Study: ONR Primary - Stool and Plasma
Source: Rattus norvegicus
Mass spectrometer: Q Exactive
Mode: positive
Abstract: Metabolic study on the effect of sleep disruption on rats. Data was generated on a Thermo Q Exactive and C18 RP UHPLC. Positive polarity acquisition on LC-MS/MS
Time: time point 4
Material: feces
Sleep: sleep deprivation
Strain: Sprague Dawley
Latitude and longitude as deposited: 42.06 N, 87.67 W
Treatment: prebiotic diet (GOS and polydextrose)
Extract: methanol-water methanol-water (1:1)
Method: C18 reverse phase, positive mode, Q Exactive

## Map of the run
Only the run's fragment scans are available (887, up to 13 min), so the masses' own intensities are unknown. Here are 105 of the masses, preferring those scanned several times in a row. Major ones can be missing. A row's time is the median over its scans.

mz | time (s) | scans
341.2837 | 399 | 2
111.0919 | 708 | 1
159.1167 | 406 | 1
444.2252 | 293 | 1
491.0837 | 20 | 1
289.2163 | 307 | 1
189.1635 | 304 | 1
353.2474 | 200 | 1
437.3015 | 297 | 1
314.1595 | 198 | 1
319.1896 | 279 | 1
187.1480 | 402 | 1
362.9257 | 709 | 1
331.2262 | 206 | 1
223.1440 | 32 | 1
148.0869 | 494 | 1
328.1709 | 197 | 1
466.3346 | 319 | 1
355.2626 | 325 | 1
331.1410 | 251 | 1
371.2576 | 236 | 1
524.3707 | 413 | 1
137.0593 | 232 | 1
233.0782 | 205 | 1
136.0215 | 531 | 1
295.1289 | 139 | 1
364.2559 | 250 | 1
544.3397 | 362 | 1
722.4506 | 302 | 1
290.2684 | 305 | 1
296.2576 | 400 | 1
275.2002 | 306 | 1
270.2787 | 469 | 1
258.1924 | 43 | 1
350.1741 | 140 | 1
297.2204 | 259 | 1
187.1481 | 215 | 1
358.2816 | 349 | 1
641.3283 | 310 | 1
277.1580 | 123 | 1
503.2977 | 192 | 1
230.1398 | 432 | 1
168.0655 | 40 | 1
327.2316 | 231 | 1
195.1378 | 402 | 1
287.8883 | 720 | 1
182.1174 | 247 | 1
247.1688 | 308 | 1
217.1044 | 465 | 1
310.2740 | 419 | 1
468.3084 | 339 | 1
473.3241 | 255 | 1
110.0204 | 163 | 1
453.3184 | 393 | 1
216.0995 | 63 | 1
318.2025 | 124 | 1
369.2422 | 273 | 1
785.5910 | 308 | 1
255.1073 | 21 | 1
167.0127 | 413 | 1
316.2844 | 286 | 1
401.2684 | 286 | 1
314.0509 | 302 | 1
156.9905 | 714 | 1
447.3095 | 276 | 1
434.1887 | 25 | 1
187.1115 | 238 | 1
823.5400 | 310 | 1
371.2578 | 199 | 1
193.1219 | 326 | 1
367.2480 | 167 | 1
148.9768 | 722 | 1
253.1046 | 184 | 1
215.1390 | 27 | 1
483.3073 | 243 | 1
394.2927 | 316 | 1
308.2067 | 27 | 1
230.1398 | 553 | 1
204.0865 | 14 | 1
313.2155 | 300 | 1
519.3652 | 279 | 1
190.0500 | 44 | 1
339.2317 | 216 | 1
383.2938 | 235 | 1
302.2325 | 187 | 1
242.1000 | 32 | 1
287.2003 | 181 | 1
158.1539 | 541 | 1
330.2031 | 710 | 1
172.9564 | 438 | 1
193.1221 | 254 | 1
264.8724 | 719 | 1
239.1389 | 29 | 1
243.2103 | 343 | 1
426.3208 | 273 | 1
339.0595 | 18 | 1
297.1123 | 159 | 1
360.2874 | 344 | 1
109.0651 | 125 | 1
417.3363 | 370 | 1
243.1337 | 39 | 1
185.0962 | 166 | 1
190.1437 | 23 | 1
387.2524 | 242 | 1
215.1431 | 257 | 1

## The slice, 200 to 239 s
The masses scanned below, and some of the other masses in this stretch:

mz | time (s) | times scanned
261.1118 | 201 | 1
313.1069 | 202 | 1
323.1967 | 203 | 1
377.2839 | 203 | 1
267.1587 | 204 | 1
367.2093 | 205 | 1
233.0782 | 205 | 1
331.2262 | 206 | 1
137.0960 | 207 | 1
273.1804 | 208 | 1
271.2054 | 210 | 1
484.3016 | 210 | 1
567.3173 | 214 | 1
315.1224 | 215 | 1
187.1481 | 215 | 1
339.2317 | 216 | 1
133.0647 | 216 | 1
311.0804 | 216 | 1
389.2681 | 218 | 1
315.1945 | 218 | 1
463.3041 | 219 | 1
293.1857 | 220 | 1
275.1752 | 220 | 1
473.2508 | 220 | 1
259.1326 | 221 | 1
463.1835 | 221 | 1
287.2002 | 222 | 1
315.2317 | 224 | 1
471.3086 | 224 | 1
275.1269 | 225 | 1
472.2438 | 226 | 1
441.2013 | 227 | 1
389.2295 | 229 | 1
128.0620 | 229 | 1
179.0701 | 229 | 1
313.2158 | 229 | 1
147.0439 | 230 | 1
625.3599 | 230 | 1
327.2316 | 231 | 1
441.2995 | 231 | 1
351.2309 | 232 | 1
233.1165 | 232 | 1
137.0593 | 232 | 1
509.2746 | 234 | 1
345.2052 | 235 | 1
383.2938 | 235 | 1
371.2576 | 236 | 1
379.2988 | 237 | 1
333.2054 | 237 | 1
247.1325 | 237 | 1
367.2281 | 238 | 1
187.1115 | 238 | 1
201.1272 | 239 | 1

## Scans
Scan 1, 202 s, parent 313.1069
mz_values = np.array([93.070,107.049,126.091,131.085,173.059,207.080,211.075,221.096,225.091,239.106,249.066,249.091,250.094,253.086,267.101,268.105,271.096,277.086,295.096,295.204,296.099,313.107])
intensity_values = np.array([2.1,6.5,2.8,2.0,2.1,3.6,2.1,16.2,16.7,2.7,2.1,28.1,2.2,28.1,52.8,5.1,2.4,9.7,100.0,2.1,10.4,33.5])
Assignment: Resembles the [M+H]+ spectrum of Hydrangenol (O=C1OC(c2ccc(O)cc2)Cc2cccc(O)c21, m/z 257.0808); the precursor differs by +C3H4O. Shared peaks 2, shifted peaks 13. Formula C18H16O5, [M+H]+. Treat the relationship as a lead only.
Assigned peaks:
- 313.107 C18H17O5+ (precursor)
- 295.096 C18H15O4+ (loss of H2O)
- 277.086 C18H13O3+ (loss of 2 H2O)
- 267.101 C17H15O3+ (loss of CH2O2)
- 253.086 C16H13O3+ (loss of C2H4O2)
- 249.091 C17H13O2+ (loss of CH2O2 + H2O)
- 225.091 C15H13O2+ (loss of C3H4O3)
- 221.096 C16H13O+ (loss of C2H4O4)
- 211.075 C14H11O2+ (loss of C4H6O3)

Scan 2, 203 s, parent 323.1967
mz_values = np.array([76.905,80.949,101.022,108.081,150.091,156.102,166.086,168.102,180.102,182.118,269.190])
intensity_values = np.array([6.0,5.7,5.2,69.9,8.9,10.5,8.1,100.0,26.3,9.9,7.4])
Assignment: Ion formula probably C17H27N2O4+. (p = 0.64).
Assigned peaks:
- 182.118 C10H16NO2+ (loss of C7H11NO2)
- 180.102 C10H14NO2+ (loss of C7H13NO2)
- 168.102 C9H14NO2+ (loss of C8H13NO2)
- 166.086 C9H12NO2+ (loss of C8H15NO2)
- 156.102 C8H14NO2+ (loss of C9H13NO2)
- 150.091 C9H12NO+ (loss of C8H15NO3)
- 108.081 C7H10N+

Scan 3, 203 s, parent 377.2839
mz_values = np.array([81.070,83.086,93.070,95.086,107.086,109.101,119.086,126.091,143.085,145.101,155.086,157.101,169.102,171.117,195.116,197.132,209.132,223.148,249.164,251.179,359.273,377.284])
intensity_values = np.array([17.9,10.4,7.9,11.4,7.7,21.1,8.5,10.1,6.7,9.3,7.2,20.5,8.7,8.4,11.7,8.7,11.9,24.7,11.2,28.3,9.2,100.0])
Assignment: Likely formula C27H40O3 ([M+H-2H2O]+, ion C27H37O+). (p = 0.72). Likely class: Steroids and steroid derivatives.
Assigned peaks:
- 377.284 C27H37O+ (precursor)
- 359.273 C27H35+ (loss of H2O)
- 249.164 C19H21+ (loss of C8H16O)
- 223.148 C17H19+ (loss of C10H18O)
- 209.132 C16H17+ (loss of C11H20O)
- 197.132 C15H17+ (loss of C12H20O)
- 171.117 C13H15+
- 169.102 C13H13+
- 157.101 C12H13+
- 155.086 C12H11+
- 145.101 C11H13+
- 143.085 C11H11+
- 119.086 C9H11+
- 109.101 C8H13+
- 107.086 C8H11+
- 95.086 C7H11+
- 93.070 C7H9+
- 83.086 C6H11+
- 81.070 C6H9+
Structure candidates for C27H40O3 [M+H-2H2O]+, most likely first:
- Calcipotriol, C=C1C(=CC=C2CCCC3(C)C2CCC3C(C)C=CC(O)C2CC2)CC(O)CC1O (37%)
- CC(C=CC(O)C1CC1)C1CCC2C3=CC=C4CC(O)CC(O)C4(C)C3CCC21C (16%)
- not listed (47%)

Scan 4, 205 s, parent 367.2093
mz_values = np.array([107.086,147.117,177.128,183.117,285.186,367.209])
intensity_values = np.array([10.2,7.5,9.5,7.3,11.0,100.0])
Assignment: Ion formula probably C18H32NaO6+. This scan alone may not settle the call. (p = 0.71).
Assigned peaks:
- 367.209 C18H32NaO6+ (precursor)
- 183.117 C14H15+
- 177.128 C12H17O+
- 147.117 C11H15+
- 107.086 C8H11+

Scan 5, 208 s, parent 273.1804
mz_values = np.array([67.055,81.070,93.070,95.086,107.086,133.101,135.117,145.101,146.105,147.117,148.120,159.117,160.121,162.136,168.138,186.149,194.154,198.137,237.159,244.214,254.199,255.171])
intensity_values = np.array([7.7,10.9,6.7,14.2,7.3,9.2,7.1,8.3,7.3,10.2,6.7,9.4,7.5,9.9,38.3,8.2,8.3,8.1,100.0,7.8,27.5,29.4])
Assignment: Ion formula probably C13H25N2O4+. (p = 0.55).
Assigned peaks:
- 255.171 C13H23N2O3+ (loss of H2O)
- 237.159 C13H21N2O2+ (loss of 2 H2O)
- 194.154 C12H20NO+ (loss of CH5NO3)
- 186.149 C10H20NO2+ (loss of C3H5NO2)
- 168.138 C10H18NO+ (loss of C3H7NO3)
- 159.117 C12H15+
- 147.117 C11H15+
- 145.101 C11H13+
- 135.117 C10H15+ (loss of C3H10N2O4)
- 133.101 C10H13+
- 107.086 C8H11+ (loss of C5H14N2O4)
- 95.086 C7H11+ (loss of C6H14N2O4)
- 93.070 C7H9+ (loss of C6H16N2O4)
- 81.070 C6H9+ (loss of C7H16N2O4)
- 67.055 C5H7+

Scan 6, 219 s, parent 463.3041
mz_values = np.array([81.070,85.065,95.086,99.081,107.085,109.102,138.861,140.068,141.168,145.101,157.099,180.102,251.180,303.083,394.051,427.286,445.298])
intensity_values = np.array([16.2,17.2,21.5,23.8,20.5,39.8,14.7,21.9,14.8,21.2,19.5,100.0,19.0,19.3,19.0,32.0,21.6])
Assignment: Ion formula probably C27H43O6+.

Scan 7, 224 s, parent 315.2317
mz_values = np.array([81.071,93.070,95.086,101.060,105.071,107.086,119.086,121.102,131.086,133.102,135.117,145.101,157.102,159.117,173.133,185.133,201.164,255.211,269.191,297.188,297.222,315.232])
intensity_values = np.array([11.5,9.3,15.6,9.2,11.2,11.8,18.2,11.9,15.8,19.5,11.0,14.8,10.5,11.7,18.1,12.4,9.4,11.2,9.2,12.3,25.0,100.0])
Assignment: The ion is C21H31O2+. (p = 1.00).
Assigned peaks:
- 315.232 C21H31O2+ (precursor)
- 297.222 C21H29O+ (loss of H2O)
- 269.191 C19H25O+ (loss of C2H6O)
- 255.211 C19H27+ (loss of C2H4O2)
- 201.164 C15H21+ (loss of C6H10O2)
- 185.133 C14H17+ (loss of C7H14O2)
- 173.133 C13H17+ (loss of C8H14O2)
- 159.117 C12H15+ (loss of C9H16O2)
- 157.102 C12H13+ (loss of C9H18O2)
- 145.101 C11H13+ (loss of C10H18O2)
- 135.117 C10H15+ (loss of C11H16O2)
- 133.102 C10H13+ (loss of C11H18O2)
- 131.086 C10H11+ (loss of C11H20O2)
- 121.102 C9H13+ (loss of C12H18O2)
- 119.086 C9H11+ (loss of C12H20O2)
- 107.086 C8H11+
- 105.071 C8H9+
- 101.060 C5H9O2+
- 95.086 C7H11+
- 93.070 C7H9+
- 81.071 C6H9+
Structure candidates for C21H30O2 [M+H]+, most likely first:
- 16-Dehydropregnenolone, CC(=O)C1=CCC2C3CC=C4CC(O)CCC4(C)C3CCC12C (15%)
- not listed (85%)

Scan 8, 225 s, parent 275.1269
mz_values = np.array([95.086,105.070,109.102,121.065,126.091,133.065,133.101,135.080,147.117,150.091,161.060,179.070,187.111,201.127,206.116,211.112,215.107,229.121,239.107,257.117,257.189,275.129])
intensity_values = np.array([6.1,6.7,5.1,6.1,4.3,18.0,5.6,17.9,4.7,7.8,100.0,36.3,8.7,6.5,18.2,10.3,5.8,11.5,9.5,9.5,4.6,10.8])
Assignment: The ion is C16H19O4+. (p = 0.96).
Assigned peaks:
- 275.129 C16H19O4+ (precursor)
- 257.117 C16H17O3+ (loss of H2O)
- 239.107 C16H15O2+ (loss of 2 H2O)
- 215.107 C14H15O2+ (loss of C2H4O2)
- 211.112 C15H15O+ (loss of CH2O2 + H2O)
- 201.127 C14H17O+ (loss of C2H2O3)
- 187.111 C13H15O+ (loss of C3H4O3)
- 179.070 C10H11O3+ (loss of C6H8O)
- 161.060 C10H9O2+ (loss of C6H10O2)
- 147.117 C11H15+ (loss of C5H4O4)
- 135.080 C9H11O+ (loss of C7H8O3)
- 133.101 C10H13+ (loss of C6H6O4)
- 133.065 C9H9O+ (loss of C7H10O3)
- 121.065 C8H9O+ (loss of C8H10O3)
- 109.102 C8H13+ (loss of C8H6O4)
- 105.070 C8H9+ (loss of C8H10O4)
- 95.086 C7H11+ (loss of C9H8O4)

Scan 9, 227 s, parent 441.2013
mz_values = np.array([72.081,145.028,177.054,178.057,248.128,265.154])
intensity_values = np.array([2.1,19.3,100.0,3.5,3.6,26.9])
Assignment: Level 2: Diferuloyl putrescine | C24H28N2O6 | [M+H]+ | COc1cc(C=CC(=O)NCCCCNC(=O)C=Cc2ccc(O)c(OC)c2)ccc1O Isomers are not excluded.
Assigned peaks:
- 265.154 C14H21N2O3+ (*NCCCCNC(=O)C=Cc1ccc(O)c(OC)c1)
- 248.128 C14H18NO3+ (*CCCCNC(=O)C=Cc1ccc(O)c(OC)c1)
- 177.054 C10H9O3+ feruloyl acylium
- 145.028 C9H5O2+

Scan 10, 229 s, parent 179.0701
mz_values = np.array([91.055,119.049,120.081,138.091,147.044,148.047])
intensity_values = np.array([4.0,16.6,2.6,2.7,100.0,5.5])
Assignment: The ion is C10H11O3+. (p = 1.00). Likely class: Cinnamic acids and derivatives.
Assigned peaks:
- 147.044 C9H7O2+ (loss of CH4O)
- 119.049 C8H7O+ (loss of C2H4O2)
- 91.055 C7H7+ (loss of C3H4O3)

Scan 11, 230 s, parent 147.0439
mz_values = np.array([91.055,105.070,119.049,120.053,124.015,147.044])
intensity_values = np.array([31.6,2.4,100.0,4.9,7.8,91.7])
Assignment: The ion is C9H7O2+. Possibly formed in the source. (p = 1.00).
Assigned peaks:
- 147.044 C9H7O2+ (precursor)
- 119.049 C8H7O+ (loss of CO)
- 91.055 C7H7+ (loss of C2O2)

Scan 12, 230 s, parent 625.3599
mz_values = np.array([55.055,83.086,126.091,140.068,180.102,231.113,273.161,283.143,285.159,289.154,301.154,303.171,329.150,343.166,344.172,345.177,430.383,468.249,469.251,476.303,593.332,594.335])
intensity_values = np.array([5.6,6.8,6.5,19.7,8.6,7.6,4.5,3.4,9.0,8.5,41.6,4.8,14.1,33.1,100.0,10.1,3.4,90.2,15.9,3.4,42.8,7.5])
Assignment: Likely formula C34H48N4O7 ([M+H]+, ion C34H49N4O7+). (p = 0.98). Likely class: Tetrapyrroles and derivatives.
Assigned peaks:
- 468.249 C26H34N3O5+ (loss of C8H15NO2)
- 344.172 C19H24N2O4+•
- 343.166 C19H23N2O4+
- 329.150 C18H21N2O4+
- 303.171 C17H23N2O3+
- 301.154 C17H21N2O3+
- 289.154 C16H21N2O3+
- 273.161 C16H21N2O2+
- 231.113 C13H15N2O2+
- 180.102 C10H14NO2+
- 126.091 C7H12NO+
- 83.086 C6H11+
- 55.055 C4H7+

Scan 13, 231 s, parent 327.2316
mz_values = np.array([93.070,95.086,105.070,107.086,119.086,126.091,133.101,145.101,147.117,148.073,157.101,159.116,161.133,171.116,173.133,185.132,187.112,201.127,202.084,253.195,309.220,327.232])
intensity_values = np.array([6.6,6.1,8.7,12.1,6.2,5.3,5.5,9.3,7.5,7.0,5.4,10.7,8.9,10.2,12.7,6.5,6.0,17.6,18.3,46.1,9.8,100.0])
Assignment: The ion is C22H31O2+. (p = 1.00).
Assigned peaks:
- 327.232 C22H31O2+ (precursor)
- 253.195 C19H25+ (loss of C3H6O2)
- 201.127 C14H17O+ (loss of C8H14O)
- 187.112 C13H15O+ (loss of C9H16O)
- 185.132 C14H17+ (loss of C8H14O2)
- 173.133 C13H17+ (loss of C9H14O2)
- 161.133 C12H17+ (loss of C10H14O2)
- 159.116 C12H15+ (loss of C10H16O2)
- 157.101 C12H13+ (loss of C10H18O2)
- 147.117 C11H15+ (loss of C11H16O2)
- 145.101 C11H13+ (loss of C11H18O2)
- 133.101 C10H13+ (loss of C12H18O2)
- 119.086 C9H11+
- 107.086 C8H11+
- 105.070 C8H9+
- 95.086 C7H11+
- 93.070 C7H9+

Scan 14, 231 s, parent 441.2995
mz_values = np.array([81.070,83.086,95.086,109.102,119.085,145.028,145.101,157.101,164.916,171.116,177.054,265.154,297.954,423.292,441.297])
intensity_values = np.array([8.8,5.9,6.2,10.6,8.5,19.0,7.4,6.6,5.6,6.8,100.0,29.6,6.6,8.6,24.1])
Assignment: Ion formula probably C28H41O4+. This ion alone may not settle the call. (p = 0.80).
Assigned peaks:
- 441.297 C28H41O4+ (precursor)
- 177.054 C10H9O3+
- 171.116 C13H15+
- 157.101 C12H13+
- 145.101 C11H13+
- 145.028 C9H5O2+
- 119.085 C9H11+
- 109.102 C8H13+
- 95.086 C7H11+
- 83.086 C6H11+
- 81.070 C6H9+

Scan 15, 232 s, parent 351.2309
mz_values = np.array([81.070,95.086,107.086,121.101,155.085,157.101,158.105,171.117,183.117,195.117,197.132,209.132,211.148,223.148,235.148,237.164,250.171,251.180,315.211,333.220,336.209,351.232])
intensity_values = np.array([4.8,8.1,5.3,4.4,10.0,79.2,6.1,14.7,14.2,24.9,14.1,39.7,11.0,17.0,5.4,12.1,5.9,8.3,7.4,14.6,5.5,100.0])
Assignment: The ion is C24H31O2+. (p = 0.96).
Assigned peaks:
- 351.232 C24H31O2+ (precursor)
- 315.211 C24H27+ (loss of 2 H2O)
- 251.180 C19H23+ (loss of C5H8O2)
- 237.164 C18H21+ (loss of C6H10O2)
- 235.148 C18H19+ (loss of C6H12O2)
- 223.148 C17H19+ (loss of C7H12O2)
- 211.148 C16H19+ (loss of C8H12O2)
- 209.132 C16H17+ (loss of C8H14O2)
- 197.132 C15H17+ (loss of C9H14O2)
- 195.117 C15H15+ (loss of C9H16O2)
- 183.117 C14H15+ (loss of C10H16O2)
- 171.117 C13H15+ (loss of C11H16O2)
- 157.101 C12H13+ (loss of C12H18O2)
- 155.085 C12H11+ (loss of C12H20O2)
- 121.101 C9H13+
- 107.086 C8H11+
- 95.086 C7H11+
- 81.070 C6H9+

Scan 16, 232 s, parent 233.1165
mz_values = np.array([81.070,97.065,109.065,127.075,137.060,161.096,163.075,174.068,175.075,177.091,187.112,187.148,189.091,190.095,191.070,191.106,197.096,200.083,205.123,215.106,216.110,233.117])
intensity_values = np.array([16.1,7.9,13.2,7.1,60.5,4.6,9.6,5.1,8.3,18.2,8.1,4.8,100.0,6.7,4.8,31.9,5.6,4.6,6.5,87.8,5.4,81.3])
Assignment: The ion is C14H17O3+. (p = 1.00).
Assigned peaks:
- 233.117 C14H17O3+ (precursor)
- 215.106 C14H15O2+ (loss of H2O)
- 205.123 C13H17O2+ (loss of CO)
- 197.096 C14H13O+ (loss of 2 H2O)
- 191.106 C12H15O2+ (loss of C2H2O)
- 191.070 C11H11O3+ (loss of C3H6)
- 189.091 C12H13O2+ (loss of C2H4O)
- 187.112 C13H15O+ (loss of CH2O2)
- 177.091 C11H13O2+ (loss of C3H4O)
- 175.075 C11H11O2+ (loss of C3H6O)
- 163.075 C10H11O2+ (loss of C4H6O)
- 161.096 C11H13O+ (loss of C3H4O2)
- 137.060 C8H9O2+ (loss of C6H8O)
- 127.075 C7H11O2+ (loss of C7H6O)
- 109.065 C7H9O+ (loss of C7H8O2)
- 97.065 C6H9O+ (loss of C8H8O2)
- 81.070 C6H9+ (loss of C8H8O3)

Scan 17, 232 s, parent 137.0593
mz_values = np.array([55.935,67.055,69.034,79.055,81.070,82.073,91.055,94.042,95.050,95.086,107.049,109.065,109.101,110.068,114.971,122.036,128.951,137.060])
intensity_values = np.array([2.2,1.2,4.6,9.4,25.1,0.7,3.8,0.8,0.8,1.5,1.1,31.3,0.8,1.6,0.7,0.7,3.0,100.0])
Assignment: The ion is C8H9O2+. (p = 1.00).
Assigned peaks:
- 137.060 C8H9O2+ (precursor)
- 109.065 C7H9O+ (loss of CO)
- 91.055 C7H7+ (loss of CH2O2)
- 81.070 C6H9+ (loss of C2O2)
- 79.055 C6H7+ (loss of C2H2O2)
- 69.034 C4H5O+ (loss of C4H4O)

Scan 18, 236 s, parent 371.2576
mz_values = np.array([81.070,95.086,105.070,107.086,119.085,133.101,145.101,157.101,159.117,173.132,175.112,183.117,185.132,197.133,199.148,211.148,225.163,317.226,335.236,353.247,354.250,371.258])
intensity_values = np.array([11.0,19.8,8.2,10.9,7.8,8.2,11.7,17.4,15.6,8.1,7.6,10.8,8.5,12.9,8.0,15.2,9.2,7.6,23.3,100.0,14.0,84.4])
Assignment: The ion is C24H35O3+. (p = 1.00). Likely class: Steroids and steroid derivatives.
Assigned peaks:
- 371.258 C24H35O3+ (precursor)
- 353.247 C24H33O2+ (loss of H2O)
- 317.226 C24H29+ (loss of 3 H2O)
- 225.163 C17H21+ (loss of C7H14O3)
- 211.148 C16H19+ (loss of C8H16O3)
- 199.148 C15H19+ (loss of C9H16O3)
- 197.133 C15H17+ (loss of C9H18O3)
- 185.132 C14H17+ (loss of C10H18O3)
- 183.117 C14H15+ (loss of C10H20O3)
- 175.112 C12H15O+ (loss of C12H20O2)
- 173.132 C13H17+ (loss of C11H18O3)
- 159.117 C12H15+
- 157.101 C12H13+
- 145.101 C11H13+
- 133.101 C10H13+
- 119.085 C9H11+
- 107.086 C8H11+
- 105.070 C8H9+
- 95.086 C7H11+
- 81.070 C6H9+

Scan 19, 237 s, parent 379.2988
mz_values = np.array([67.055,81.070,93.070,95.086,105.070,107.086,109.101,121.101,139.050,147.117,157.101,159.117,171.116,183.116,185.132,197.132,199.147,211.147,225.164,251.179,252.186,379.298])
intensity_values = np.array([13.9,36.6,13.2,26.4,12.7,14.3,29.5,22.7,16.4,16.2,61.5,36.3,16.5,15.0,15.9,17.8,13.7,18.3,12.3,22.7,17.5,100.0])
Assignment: The ion is C27H39O+. (p = 1.00). Likely class: Steroids and steroid derivatives.
Assigned peaks:
- 379.298 C27H39O+ (precursor)
- 225.164 C17H21+ (loss of C10H18O)
- 197.132 C15H17+ (loss of C12H22O)
- 185.132 C14H17+ (loss of C13H22O)
- 183.116 C14H15+ (loss of C13H24O)
- 171.116 C13H15+
- 159.117 C12H15+
- 157.101 C12H13+
- 147.117 C11H15+
- 121.101 C9H13+
- 109.101 C8H13+
- 107.086 C8H11+
- 105.070 C8H9+
- 95.086 C7H11+
- 93.070 C7H9+
- 81.070 C6H9+
- 67.055 C5H7+

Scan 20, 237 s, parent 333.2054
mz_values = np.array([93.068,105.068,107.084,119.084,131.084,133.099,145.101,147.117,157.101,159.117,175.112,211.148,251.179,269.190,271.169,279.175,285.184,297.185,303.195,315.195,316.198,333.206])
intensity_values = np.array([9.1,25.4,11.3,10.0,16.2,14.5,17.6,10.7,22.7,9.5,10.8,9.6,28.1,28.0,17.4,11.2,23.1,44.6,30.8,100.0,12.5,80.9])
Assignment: Likely formula C20H28O4 ([M+H]+, ion C20H29O4+). (p = 0.75).
Assigned peaks:
- 333.206 C20H29O4+ (precursor)
- 315.195 C20H27O3+ (loss of H2O)
- 303.195 C19H27O3+ (loss of CH2O)
- 297.185 C20H25O2+ (loss of 2 H2O)
- 285.184 C19H25O2+ (loss of CH4O2)
- 279.175 C20H23O+ (loss of 3 H2O)
- 271.169 C18H23O2+ (loss of C2H6O2)
- 269.190 C19H25O+ (loss of CH2O2 + H2O)
- 251.179 C19H23+
- 211.148 C16H19+ (loss of C4H10O4)
- 175.112 C12H15O+ (loss of C8H14O3)
- 159.117 C12H15+ (loss of C8H14O4)
- 157.101 C12H13+ (loss of C8H16O4)
- 147.117 C11H15+ (loss of C9H14O4)
- 145.101 C11H13+ (loss of C9H16O4)

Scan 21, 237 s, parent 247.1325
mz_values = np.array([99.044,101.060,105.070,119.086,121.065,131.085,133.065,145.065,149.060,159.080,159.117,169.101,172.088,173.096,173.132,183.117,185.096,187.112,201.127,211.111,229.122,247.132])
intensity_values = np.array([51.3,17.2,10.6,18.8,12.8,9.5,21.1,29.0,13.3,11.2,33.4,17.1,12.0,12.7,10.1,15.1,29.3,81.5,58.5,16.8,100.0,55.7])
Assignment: The ion is C15H19O3+. (p = 1.00).
Assigned peaks:
- 247.132 C15H19O3+ (precursor)
- 229.122 C15H17O2+ (loss of H2O)
- 211.111 C15H15O+ (loss of 2 H2O)
- 201.127 C14H17O+ (loss of CH2O2)
- 187.112 C13H15O+ (loss of C2H4O2)
- 185.096 C13H13O+ (loss of C2H6O2)
- 183.117 C14H15+ (loss of CH2O2 + H2O)
- 173.132 C13H17+ (loss of C2H2O3)
- 173.096 C12H13O+ (loss of C3H6O2)
- 172.088 C12H12O+•
- 169.101 C13H13+ (loss of C2H6O3)
- 159.117 C12H15+ (loss of C3H4O3)
- 159.080 C11H11O+ (loss of C4H8O2)
- 149.060 C9H9O2+ (loss of C6H10O)
- 145.065 C10H9O+ (loss of C5H10O2)
- 133.065 C9H9O+ (loss of C6H10O2)
- 131.085 C10H11+ (loss of C5H8O3)
- 121.065 C8H9O+ (loss of C7H10O2)
- 119.086 C9H11+ (loss of C6H8O3)
- 105.070 C8H9+ (loss of C7H10O3)
- 101.060 C5H9O2+ (loss of C10H10O)
- 99.044 C5H7O2+ (loss of C10H12O)

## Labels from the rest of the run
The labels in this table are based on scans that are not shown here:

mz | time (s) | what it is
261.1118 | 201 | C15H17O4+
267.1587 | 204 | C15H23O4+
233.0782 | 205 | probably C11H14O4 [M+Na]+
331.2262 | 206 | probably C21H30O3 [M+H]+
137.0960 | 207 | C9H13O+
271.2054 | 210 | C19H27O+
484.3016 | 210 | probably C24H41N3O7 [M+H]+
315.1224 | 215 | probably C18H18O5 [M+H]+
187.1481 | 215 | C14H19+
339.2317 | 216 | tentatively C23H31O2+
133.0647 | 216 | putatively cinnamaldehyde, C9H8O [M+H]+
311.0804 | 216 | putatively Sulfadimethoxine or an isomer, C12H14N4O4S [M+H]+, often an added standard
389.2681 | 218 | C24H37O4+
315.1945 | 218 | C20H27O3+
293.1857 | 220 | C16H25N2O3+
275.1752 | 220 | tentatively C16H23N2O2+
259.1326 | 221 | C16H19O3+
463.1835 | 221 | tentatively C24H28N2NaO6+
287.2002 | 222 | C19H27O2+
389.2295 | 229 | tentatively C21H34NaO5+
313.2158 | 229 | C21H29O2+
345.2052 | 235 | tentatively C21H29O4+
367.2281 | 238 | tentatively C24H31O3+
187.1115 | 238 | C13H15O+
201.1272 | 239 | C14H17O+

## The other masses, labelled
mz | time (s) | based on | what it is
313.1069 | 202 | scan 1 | probably C18H16O5 [M+H]+
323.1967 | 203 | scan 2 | tentatively C17H27N2O4+
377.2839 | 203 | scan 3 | probably C27H40O3 [M+H-2H2O]+
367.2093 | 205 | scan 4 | tentatively C18H32NaO6+
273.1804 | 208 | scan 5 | tentatively C13H25N2O4+
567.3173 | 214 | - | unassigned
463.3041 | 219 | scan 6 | tentatively C27H43O6+
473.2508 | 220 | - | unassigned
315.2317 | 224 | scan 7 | C21H31O2+
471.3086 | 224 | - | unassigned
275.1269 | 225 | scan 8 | C16H19O4+
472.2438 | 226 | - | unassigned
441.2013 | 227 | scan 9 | putatively Diferuloyl putrescine, C24H28N2O6 [M+H]+
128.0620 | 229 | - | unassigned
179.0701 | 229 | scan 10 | C10H11O3+
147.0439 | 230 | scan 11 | C9H7O2+
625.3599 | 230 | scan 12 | probably C34H48N4O7 [M+H]+
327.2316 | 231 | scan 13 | C22H31O2+
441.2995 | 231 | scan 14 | tentatively C28H41O4+
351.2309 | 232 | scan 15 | C24H31O2+
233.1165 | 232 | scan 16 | C14H17O3+
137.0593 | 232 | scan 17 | C8H9O2+
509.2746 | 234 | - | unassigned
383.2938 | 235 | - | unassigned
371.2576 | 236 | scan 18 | C24H35O3+
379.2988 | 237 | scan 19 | C27H39O+
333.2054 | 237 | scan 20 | probably C20H28O4 [M+H]+
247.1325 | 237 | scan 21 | C15H19O3+